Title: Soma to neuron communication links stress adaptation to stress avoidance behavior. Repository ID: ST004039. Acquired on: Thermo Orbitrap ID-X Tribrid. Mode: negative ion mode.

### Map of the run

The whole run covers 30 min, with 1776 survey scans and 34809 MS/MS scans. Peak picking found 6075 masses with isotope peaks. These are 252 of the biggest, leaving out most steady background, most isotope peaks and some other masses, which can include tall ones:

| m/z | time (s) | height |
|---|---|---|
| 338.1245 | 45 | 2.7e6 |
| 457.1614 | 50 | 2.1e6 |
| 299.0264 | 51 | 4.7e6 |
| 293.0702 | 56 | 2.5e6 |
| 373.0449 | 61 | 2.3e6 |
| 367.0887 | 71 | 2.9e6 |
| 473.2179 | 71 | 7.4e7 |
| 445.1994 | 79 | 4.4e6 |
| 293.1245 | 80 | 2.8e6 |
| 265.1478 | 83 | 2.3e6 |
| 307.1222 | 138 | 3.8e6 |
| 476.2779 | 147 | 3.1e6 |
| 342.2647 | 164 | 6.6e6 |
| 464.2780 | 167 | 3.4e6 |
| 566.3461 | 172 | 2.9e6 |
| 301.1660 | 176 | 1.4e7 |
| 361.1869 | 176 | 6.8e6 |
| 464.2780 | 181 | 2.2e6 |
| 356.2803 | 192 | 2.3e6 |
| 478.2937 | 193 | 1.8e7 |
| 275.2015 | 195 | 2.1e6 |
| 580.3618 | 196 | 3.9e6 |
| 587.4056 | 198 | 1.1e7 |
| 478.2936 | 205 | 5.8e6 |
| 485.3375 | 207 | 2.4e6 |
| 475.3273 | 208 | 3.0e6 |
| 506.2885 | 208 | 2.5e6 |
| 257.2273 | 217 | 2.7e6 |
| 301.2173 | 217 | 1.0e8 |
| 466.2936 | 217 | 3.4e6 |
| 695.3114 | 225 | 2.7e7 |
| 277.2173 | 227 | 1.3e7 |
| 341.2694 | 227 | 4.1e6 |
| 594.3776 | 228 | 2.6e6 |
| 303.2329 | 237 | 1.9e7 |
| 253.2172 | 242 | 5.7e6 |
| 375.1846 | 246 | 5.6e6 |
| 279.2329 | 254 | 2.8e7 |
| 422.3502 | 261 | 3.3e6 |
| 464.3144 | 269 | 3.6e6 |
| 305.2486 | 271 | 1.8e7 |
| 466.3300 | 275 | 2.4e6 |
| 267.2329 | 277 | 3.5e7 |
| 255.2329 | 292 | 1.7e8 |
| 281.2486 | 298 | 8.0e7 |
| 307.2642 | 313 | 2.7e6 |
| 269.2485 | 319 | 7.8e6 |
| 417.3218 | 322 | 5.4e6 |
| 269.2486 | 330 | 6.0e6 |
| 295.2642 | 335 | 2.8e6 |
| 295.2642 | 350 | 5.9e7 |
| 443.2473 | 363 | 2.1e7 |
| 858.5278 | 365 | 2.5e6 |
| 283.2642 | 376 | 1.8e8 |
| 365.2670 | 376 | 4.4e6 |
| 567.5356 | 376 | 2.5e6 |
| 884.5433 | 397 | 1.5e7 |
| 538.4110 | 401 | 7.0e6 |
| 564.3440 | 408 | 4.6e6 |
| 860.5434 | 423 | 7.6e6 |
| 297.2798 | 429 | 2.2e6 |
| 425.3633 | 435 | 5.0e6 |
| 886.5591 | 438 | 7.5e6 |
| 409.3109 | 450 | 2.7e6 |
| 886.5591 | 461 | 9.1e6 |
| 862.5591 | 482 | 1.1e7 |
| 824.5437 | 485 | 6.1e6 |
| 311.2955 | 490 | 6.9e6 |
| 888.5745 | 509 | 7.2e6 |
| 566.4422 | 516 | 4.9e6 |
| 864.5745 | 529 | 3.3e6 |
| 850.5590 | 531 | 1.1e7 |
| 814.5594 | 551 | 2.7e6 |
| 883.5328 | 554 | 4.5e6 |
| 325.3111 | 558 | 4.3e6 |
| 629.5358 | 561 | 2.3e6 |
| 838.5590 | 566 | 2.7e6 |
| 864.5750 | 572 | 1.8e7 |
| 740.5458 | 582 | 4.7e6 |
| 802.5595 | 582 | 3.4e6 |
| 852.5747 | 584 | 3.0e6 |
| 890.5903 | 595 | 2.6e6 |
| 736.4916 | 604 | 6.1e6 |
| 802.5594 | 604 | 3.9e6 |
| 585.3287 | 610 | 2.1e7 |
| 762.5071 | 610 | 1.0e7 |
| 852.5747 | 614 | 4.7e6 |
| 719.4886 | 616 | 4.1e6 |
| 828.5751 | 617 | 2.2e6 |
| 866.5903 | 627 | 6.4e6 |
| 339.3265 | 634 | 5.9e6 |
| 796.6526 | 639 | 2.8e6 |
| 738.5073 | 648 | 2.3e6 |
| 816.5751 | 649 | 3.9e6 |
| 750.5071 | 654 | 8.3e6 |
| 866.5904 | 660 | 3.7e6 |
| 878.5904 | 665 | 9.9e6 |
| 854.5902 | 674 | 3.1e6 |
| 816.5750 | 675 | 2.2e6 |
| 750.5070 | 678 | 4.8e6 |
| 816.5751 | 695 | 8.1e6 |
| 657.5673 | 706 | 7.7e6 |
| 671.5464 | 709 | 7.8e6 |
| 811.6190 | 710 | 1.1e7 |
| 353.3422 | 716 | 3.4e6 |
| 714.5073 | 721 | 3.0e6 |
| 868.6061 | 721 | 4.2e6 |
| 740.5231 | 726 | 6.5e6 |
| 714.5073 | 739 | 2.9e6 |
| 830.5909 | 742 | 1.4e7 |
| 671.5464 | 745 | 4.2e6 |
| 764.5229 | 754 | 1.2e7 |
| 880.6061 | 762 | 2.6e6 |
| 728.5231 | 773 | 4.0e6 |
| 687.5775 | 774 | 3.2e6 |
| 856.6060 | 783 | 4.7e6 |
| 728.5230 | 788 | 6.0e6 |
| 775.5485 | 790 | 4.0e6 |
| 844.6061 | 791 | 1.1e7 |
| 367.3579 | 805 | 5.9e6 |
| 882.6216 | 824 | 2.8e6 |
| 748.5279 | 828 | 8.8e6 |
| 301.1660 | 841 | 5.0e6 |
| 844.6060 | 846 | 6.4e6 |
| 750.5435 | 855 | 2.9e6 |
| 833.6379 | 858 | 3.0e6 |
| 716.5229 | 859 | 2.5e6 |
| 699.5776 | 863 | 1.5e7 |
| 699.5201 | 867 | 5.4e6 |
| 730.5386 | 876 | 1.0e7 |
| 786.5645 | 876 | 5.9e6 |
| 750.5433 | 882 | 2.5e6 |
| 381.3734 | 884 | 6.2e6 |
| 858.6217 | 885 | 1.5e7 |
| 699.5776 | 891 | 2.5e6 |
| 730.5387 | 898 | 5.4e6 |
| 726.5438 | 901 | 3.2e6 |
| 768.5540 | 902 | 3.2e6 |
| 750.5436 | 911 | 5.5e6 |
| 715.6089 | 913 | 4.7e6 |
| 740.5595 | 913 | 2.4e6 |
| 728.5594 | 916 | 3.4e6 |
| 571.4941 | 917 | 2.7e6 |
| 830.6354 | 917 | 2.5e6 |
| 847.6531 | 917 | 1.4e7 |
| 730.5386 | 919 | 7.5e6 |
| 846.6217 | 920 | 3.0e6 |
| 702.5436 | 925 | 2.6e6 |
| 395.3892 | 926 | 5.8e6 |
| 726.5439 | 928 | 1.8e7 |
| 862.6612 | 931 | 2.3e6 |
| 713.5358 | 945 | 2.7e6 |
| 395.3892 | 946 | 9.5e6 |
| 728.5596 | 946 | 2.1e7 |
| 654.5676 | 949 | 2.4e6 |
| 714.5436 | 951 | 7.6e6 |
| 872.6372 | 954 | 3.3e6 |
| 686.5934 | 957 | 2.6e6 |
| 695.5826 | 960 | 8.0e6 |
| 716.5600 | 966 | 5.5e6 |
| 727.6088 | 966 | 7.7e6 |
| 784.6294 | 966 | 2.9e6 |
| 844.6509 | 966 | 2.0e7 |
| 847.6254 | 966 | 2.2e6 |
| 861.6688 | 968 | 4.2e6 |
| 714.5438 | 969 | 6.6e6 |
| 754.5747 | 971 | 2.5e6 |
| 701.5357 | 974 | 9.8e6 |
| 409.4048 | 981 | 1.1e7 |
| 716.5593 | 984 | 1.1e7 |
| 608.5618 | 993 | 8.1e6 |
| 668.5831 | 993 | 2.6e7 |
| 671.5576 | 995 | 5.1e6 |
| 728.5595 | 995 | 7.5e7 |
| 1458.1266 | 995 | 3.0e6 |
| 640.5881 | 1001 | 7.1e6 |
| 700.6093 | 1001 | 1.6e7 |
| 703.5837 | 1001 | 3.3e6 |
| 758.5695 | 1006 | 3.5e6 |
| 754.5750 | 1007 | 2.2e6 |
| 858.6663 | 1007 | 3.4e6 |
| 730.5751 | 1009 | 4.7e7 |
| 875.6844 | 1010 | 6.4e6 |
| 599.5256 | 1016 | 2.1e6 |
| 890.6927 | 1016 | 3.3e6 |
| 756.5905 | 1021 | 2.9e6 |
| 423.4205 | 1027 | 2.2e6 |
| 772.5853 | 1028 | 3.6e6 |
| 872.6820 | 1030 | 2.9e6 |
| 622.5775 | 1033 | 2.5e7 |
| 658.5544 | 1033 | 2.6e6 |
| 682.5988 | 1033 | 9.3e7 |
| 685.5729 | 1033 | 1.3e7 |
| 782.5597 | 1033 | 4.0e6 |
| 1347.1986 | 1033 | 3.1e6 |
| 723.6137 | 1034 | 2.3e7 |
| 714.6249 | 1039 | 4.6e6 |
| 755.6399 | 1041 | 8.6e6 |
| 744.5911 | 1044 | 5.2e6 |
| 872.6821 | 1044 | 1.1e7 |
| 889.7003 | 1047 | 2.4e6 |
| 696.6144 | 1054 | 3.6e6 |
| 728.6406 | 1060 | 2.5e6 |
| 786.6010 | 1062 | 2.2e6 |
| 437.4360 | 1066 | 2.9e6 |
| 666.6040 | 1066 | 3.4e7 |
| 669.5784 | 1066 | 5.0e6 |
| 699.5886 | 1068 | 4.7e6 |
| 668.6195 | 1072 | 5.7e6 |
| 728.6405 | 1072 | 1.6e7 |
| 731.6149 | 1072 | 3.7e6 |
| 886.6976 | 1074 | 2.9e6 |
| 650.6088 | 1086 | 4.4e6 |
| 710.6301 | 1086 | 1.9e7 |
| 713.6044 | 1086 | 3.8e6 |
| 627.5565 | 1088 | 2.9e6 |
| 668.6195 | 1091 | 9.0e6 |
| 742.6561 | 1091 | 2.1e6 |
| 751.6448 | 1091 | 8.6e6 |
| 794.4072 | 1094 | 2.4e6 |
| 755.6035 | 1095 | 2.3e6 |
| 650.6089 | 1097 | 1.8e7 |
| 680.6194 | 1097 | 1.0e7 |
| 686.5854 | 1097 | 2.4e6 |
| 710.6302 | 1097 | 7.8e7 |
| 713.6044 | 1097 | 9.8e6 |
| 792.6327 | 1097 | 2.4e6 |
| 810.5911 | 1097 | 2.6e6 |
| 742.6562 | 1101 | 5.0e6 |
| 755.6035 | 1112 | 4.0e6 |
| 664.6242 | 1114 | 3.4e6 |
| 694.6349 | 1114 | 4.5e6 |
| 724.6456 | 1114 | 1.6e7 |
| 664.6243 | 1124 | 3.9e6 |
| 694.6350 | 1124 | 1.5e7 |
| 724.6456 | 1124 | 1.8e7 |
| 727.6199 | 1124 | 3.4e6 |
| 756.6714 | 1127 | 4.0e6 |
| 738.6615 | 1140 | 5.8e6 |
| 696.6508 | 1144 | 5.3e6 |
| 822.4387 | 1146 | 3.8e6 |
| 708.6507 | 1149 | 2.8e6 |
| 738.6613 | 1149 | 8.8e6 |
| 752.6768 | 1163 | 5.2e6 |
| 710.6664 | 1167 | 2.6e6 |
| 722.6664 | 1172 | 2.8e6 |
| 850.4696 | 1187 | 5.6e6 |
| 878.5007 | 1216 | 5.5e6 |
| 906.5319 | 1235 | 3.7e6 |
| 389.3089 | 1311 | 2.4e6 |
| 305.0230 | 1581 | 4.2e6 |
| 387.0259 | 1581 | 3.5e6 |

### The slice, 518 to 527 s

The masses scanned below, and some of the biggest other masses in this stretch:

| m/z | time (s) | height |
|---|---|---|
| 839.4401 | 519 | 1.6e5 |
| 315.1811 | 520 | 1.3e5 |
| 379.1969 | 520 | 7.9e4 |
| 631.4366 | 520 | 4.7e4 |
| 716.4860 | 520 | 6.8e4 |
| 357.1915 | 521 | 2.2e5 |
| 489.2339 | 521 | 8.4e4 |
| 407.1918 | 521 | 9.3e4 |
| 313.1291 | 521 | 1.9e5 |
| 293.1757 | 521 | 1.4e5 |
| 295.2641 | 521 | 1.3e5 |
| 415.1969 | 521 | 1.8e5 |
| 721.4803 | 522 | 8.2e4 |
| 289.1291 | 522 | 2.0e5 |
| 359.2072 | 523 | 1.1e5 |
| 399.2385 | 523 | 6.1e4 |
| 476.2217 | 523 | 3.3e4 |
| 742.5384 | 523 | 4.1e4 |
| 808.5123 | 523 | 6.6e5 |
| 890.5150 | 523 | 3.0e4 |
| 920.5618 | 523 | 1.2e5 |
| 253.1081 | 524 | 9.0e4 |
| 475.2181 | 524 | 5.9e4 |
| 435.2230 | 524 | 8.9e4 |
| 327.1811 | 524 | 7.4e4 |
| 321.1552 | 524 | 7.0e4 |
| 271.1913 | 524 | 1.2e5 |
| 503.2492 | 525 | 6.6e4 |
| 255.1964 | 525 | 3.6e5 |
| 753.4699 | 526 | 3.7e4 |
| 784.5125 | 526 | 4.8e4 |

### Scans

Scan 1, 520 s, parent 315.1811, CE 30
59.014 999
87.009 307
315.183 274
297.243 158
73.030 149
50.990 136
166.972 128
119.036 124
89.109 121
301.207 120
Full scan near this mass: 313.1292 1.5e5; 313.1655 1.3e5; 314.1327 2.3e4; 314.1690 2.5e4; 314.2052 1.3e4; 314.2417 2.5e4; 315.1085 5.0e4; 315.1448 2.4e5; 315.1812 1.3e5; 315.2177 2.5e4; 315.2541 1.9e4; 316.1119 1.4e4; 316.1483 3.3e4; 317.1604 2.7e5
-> Ion formula C16H27O6-; adduct and structure open. This scan alone may not settle the call. The spectrum may be mixed.
Peak formulas, by exact mass:
59.014: C2H3O2-
73.030: C3H5O2-
87.009: C3H3O3-
315.183: C16H27O6- precursor

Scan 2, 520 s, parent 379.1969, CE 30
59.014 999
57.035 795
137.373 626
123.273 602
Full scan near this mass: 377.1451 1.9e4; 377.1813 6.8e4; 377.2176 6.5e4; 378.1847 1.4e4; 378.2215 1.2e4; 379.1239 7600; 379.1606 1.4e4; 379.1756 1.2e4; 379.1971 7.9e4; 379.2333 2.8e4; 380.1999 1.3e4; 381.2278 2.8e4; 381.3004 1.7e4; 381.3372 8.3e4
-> Tentative composition C17H31O9-.
Peak formulas, by exact mass:
57.035: C3H5O-
59.014: C2H3O2-

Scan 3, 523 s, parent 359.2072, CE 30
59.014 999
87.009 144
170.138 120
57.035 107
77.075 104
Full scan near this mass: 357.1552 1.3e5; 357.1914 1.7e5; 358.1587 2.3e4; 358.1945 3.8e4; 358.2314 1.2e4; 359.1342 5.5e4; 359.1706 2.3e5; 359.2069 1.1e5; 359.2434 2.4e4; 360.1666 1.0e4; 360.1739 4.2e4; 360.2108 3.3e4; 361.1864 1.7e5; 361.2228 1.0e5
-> Tentative composition C18H31O7-. The spectrum may be mixed.
Peak formulas, by exact mass:
57.035: C3H5O-
59.014: C2H3O2-
87.009: C3H3O3-

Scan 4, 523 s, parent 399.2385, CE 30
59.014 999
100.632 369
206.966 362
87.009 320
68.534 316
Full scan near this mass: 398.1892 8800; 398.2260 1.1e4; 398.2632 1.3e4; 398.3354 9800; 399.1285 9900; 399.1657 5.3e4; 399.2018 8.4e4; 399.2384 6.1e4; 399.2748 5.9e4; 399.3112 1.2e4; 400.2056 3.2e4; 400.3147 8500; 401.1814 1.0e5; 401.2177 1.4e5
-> Ion formula C21H35O7-; adduct and structure open. The spectrum may be mixed.
Peak formulas, by exact mass:
59.014: C2H3O2-
87.009: C3H3O3-

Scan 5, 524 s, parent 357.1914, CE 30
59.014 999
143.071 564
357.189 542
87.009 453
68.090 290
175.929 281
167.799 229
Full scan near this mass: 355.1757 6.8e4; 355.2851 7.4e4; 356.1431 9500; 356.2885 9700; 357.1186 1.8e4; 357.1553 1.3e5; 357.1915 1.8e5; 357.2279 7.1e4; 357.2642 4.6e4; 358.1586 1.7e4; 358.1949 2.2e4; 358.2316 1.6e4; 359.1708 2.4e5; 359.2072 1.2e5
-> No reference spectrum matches. Tentative formulas, best first: C18H29O7- 0.79. Assuming C18H29O7-: peaks explained: 143.071 C7H11O3-, 87.009 C3H3O3-, 59.014 C2H3O2-. The spectrum may be mixed.

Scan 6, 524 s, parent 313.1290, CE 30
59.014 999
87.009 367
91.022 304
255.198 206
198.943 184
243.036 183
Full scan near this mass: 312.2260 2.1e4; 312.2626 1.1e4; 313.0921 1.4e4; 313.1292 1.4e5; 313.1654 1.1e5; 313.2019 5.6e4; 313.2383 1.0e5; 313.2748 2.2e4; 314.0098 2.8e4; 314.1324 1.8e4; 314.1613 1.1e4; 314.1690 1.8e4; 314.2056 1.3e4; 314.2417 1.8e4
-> Tentative composition C15H21O7-. This scan alone may not settle the call. The spectrum may be mixed.
Peak formulas, by exact mass:
59.014: C2H3O2-
87.009: C3H3O3-

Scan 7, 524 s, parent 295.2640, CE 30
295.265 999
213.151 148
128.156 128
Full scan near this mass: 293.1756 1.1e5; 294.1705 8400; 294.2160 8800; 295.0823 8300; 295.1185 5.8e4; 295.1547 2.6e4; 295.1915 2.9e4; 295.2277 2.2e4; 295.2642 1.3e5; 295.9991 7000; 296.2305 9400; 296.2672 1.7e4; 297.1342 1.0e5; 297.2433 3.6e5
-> Tentative composition C19H35O2-. This scan alone may not settle the call. The spectrum may be mixed.

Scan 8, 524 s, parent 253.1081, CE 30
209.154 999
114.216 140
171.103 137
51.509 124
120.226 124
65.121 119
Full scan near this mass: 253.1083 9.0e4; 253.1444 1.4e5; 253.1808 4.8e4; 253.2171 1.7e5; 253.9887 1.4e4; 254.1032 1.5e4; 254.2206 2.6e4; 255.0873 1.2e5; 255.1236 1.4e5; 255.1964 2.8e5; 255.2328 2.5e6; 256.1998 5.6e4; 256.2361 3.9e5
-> Tentative composition C13H17O5-. Another ion of the same compound would help confirm this. The spectrum may be mixed.

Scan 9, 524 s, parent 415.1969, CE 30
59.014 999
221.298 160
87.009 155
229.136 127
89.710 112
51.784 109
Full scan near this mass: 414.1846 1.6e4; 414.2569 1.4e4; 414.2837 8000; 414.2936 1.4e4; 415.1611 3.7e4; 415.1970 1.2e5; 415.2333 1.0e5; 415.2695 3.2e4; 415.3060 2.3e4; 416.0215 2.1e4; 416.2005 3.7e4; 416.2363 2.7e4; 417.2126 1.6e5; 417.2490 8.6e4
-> Tentative composition C20H31O9-. The spectrum may be mixed.
Peak formulas, by exact mass:
59.014: C2H3O2-
87.009: C3H3O3-

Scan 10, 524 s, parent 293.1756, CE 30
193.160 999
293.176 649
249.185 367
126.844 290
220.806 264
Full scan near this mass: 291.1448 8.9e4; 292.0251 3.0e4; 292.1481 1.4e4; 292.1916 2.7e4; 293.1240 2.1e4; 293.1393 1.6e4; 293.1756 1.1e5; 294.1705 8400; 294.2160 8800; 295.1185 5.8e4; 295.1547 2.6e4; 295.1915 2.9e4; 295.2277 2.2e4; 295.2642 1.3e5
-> Ion C17H25O4-, likely [M-H]- of C17H26O4; structure open.
Peak formulas, by exact mass:
193.160: C13H21O-
249.185: C16H25O2- loss of CO2
293.176: C17H25O4- precursor

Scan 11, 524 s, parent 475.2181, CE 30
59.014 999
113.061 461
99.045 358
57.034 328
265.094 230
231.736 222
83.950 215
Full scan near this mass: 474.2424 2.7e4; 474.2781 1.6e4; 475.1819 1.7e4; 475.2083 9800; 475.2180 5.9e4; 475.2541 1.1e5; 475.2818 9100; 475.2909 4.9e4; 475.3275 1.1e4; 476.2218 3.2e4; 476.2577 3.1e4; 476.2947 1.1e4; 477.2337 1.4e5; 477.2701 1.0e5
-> Tentative composition C22H35O11-. This scan alone may not settle the call. The spectrum may be mixed.
Peak formulas, by exact mass:
57.034: C3H5O-
59.014: C2H3O2-
99.045: C5H7O2-
113.061: C6H9O2-

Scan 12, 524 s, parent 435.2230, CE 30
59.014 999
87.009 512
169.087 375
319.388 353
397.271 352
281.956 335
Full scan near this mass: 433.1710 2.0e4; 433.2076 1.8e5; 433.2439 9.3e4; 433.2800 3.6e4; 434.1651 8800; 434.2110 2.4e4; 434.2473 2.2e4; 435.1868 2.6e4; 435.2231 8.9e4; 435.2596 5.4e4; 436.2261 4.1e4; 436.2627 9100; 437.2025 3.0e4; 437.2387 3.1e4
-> Tentative composition C20H35O10-.
Peak formulas, by exact mass:
59.014: C2H3O2-
87.009: C3H3O3-
169.087: C9H13O3-

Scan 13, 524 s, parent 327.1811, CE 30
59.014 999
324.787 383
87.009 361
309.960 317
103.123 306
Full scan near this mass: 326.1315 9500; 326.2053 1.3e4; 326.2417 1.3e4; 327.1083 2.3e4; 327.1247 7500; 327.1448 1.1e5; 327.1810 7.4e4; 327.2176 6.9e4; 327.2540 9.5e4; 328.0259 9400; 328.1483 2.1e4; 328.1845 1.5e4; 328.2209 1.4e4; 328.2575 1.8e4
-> Tentative composition C17H27O6-. The spectrum may be mixed.
Peak formulas, by exact mass:
59.014: C2H3O2-
87.009: C3H3O3-

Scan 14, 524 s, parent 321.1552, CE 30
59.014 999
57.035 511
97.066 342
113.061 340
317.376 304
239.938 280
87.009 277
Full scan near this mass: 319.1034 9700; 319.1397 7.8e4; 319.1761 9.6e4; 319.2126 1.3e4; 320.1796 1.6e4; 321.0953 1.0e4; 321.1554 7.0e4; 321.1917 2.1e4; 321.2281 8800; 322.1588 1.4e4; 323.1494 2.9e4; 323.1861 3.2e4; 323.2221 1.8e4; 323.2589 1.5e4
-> Ion formula C14H25O8-; adduct and structure open. This scan alone may not settle the call.
Peak formulas, by exact mass:
57.035: C3H5O-
59.014: C2H3O2-
87.009: C3H3O3-
97.066: C6H9O-
113.061: C6H9O2-

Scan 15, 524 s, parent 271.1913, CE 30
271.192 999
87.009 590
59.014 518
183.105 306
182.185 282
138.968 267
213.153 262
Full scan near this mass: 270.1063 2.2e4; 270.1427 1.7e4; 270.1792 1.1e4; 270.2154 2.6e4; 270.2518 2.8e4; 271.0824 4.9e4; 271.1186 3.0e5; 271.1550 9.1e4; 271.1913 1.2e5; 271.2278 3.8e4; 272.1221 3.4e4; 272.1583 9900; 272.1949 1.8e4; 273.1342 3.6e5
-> Ion formula C15H27O4-; adduct and structure open. This scan alone may not settle the call. The spectrum may be mixed.

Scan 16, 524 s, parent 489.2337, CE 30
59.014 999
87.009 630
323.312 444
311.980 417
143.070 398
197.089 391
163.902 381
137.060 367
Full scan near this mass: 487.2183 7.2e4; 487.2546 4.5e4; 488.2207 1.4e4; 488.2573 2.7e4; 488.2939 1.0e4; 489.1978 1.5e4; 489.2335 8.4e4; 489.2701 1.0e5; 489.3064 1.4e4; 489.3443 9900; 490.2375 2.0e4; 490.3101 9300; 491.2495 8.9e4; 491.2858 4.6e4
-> Tentative composition C23H37O11-. This scan alone may not settle the call. The spectrum may be mixed.
Peak formulas, by exact mass:
59.014: C2H3O2-
87.009: C3H3O3-
137.060: C8H9O2-
143.070: C7H11O3-

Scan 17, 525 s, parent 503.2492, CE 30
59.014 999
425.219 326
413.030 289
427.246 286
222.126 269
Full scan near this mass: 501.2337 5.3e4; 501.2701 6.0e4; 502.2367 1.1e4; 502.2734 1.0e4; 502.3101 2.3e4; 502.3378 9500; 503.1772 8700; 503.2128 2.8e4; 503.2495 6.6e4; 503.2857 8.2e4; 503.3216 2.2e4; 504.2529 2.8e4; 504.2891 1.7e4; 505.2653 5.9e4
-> Tentative composition C24H39O11-. The spectrum may be mixed.
Peak formulas, by exact mass:
59.014: C2H3O2-
222.126: C13H18O3-•
425.219: C22H33O8- loss of C2H6O3

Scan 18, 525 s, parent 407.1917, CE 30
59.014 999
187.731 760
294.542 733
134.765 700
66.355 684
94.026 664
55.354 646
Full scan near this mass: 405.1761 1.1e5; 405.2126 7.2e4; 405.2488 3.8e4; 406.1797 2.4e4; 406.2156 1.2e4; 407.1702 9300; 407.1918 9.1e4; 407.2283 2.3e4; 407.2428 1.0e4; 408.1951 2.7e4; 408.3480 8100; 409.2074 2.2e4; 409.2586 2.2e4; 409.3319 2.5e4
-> Ion formula C18H31O10-; adduct and structure open. This scan alone may not settle the call. Much of the strong signal is not assigned to this ion.

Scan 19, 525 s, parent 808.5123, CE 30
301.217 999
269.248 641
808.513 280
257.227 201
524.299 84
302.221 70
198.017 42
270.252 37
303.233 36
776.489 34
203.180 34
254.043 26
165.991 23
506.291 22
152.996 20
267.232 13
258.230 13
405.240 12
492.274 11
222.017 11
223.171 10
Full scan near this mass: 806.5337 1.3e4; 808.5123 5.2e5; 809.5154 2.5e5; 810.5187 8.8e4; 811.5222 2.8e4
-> Probably PE 38:6, C43H74NO8P, as [M+HCOO]-.
Peak formulas, by exact mass:
198.017: C4H9NO6P-
257.227: C19H29-
269.248: C17H33O2-
301.217: C20H29O2-
524.299: C24H47NO9P-
808.513: C44H75NO10P- precursor

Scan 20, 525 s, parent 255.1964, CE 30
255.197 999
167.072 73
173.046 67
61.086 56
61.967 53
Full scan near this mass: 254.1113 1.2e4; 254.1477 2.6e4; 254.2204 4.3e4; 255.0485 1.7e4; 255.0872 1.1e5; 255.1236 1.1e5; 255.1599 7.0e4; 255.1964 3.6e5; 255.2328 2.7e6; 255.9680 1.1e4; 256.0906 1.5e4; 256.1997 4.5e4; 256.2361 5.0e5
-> Ion formula C15H27O3-; adduct and structure open. This scan alone may not settle the call. The spectrum may be mixed.

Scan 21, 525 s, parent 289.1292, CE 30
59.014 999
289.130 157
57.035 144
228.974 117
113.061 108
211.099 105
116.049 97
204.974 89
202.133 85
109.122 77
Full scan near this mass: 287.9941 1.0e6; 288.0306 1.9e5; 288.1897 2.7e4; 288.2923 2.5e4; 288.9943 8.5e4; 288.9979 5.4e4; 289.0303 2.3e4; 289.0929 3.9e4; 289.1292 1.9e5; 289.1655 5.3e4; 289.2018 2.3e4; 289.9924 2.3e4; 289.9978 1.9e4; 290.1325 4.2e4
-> Ion formula C13H21O7-; adduct and structure open. This scan alone may not settle the call. The spectrum may be mixed.
Peak formulas, by exact mass:
57.035: C3H5O-
59.014: C2H3O2-
113.061: C6H9O2-
289.130: C13H21O7- precursor

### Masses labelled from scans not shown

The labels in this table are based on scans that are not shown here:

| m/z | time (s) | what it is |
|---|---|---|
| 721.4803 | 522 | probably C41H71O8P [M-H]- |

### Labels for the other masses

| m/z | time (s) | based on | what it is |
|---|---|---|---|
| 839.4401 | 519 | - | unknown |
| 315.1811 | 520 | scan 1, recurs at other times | probably C16H27O6- (the spectrum may be mixed) (perhaps background, or a peak's tail) |
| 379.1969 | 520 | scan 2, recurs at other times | tentatively C17H31O9- (perhaps background, or a peak's tail) |
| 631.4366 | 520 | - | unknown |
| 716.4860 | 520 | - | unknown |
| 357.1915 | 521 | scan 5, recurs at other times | unknown (perhaps background, or a peak's tail) |
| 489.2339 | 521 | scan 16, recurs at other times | tentatively C23H37O11- (the spectrum may be mixed) (perhaps background, or a peak's tail) |
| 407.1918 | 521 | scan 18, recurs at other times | probably C18H31O10- (the spectrum may be mixed) (perhaps background, or a peak's tail) |
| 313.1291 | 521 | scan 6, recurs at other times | tentatively C15H21O7- (the spectrum may be mixed) (perhaps background, or a peak's tail) |
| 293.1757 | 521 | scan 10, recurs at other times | probably C17H26O4 [M-H]- (perhaps background, or a peak's tail) |
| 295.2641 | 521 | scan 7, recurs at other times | tentatively C19H35O2- (the spectrum may be mixed) (perhaps background, or a peak's tail) |
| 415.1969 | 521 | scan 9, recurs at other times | tentatively C20H31O9- (the spectrum may be mixed) (perhaps background, or a peak's tail) |
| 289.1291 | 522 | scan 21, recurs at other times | probably C13H21O7- (the spectrum may be mixed) (perhaps background, or a peak's tail) |
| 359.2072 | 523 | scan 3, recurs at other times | tentatively C18H31O7- (the spectrum may be mixed) (perhaps background, or a peak's tail) |
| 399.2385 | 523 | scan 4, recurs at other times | C21H35O7- (the spectrum may be mixed) (perhaps background, or a peak's tail) |
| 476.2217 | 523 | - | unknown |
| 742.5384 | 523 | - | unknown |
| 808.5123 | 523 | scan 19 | likely PE 38:6, C43H74NO8P [M+HCOO]- |
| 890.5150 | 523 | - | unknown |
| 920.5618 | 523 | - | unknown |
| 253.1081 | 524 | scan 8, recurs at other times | tentatively C13H17O5- (the spectrum may be mixed) (perhaps background, or a peak's tail) |
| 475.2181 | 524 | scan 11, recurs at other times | tentatively C22H35O11- (the spectrum may be mixed) (perhaps background, or a peak's tail) |
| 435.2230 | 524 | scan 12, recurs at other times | tentatively C20H35O10- (perhaps background, or a peak's tail) |
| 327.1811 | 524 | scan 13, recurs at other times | tentatively C17H27O6- (the spectrum may be mixed) (perhaps background, or a peak's tail) |
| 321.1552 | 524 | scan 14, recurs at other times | probably C14H25O8- (perhaps background, or a peak's tail) |
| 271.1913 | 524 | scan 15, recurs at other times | probably C15H27O4- (the spectrum may be mixed) (perhaps background, or a peak's tail) |
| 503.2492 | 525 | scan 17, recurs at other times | tentatively C24H39O11- (the spectrum may be mixed) (perhaps background, or a peak's tail) |
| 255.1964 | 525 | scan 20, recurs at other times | probably C15H27O3- (the spectrum may be mixed) (perhaps background, or a peak's tail) |
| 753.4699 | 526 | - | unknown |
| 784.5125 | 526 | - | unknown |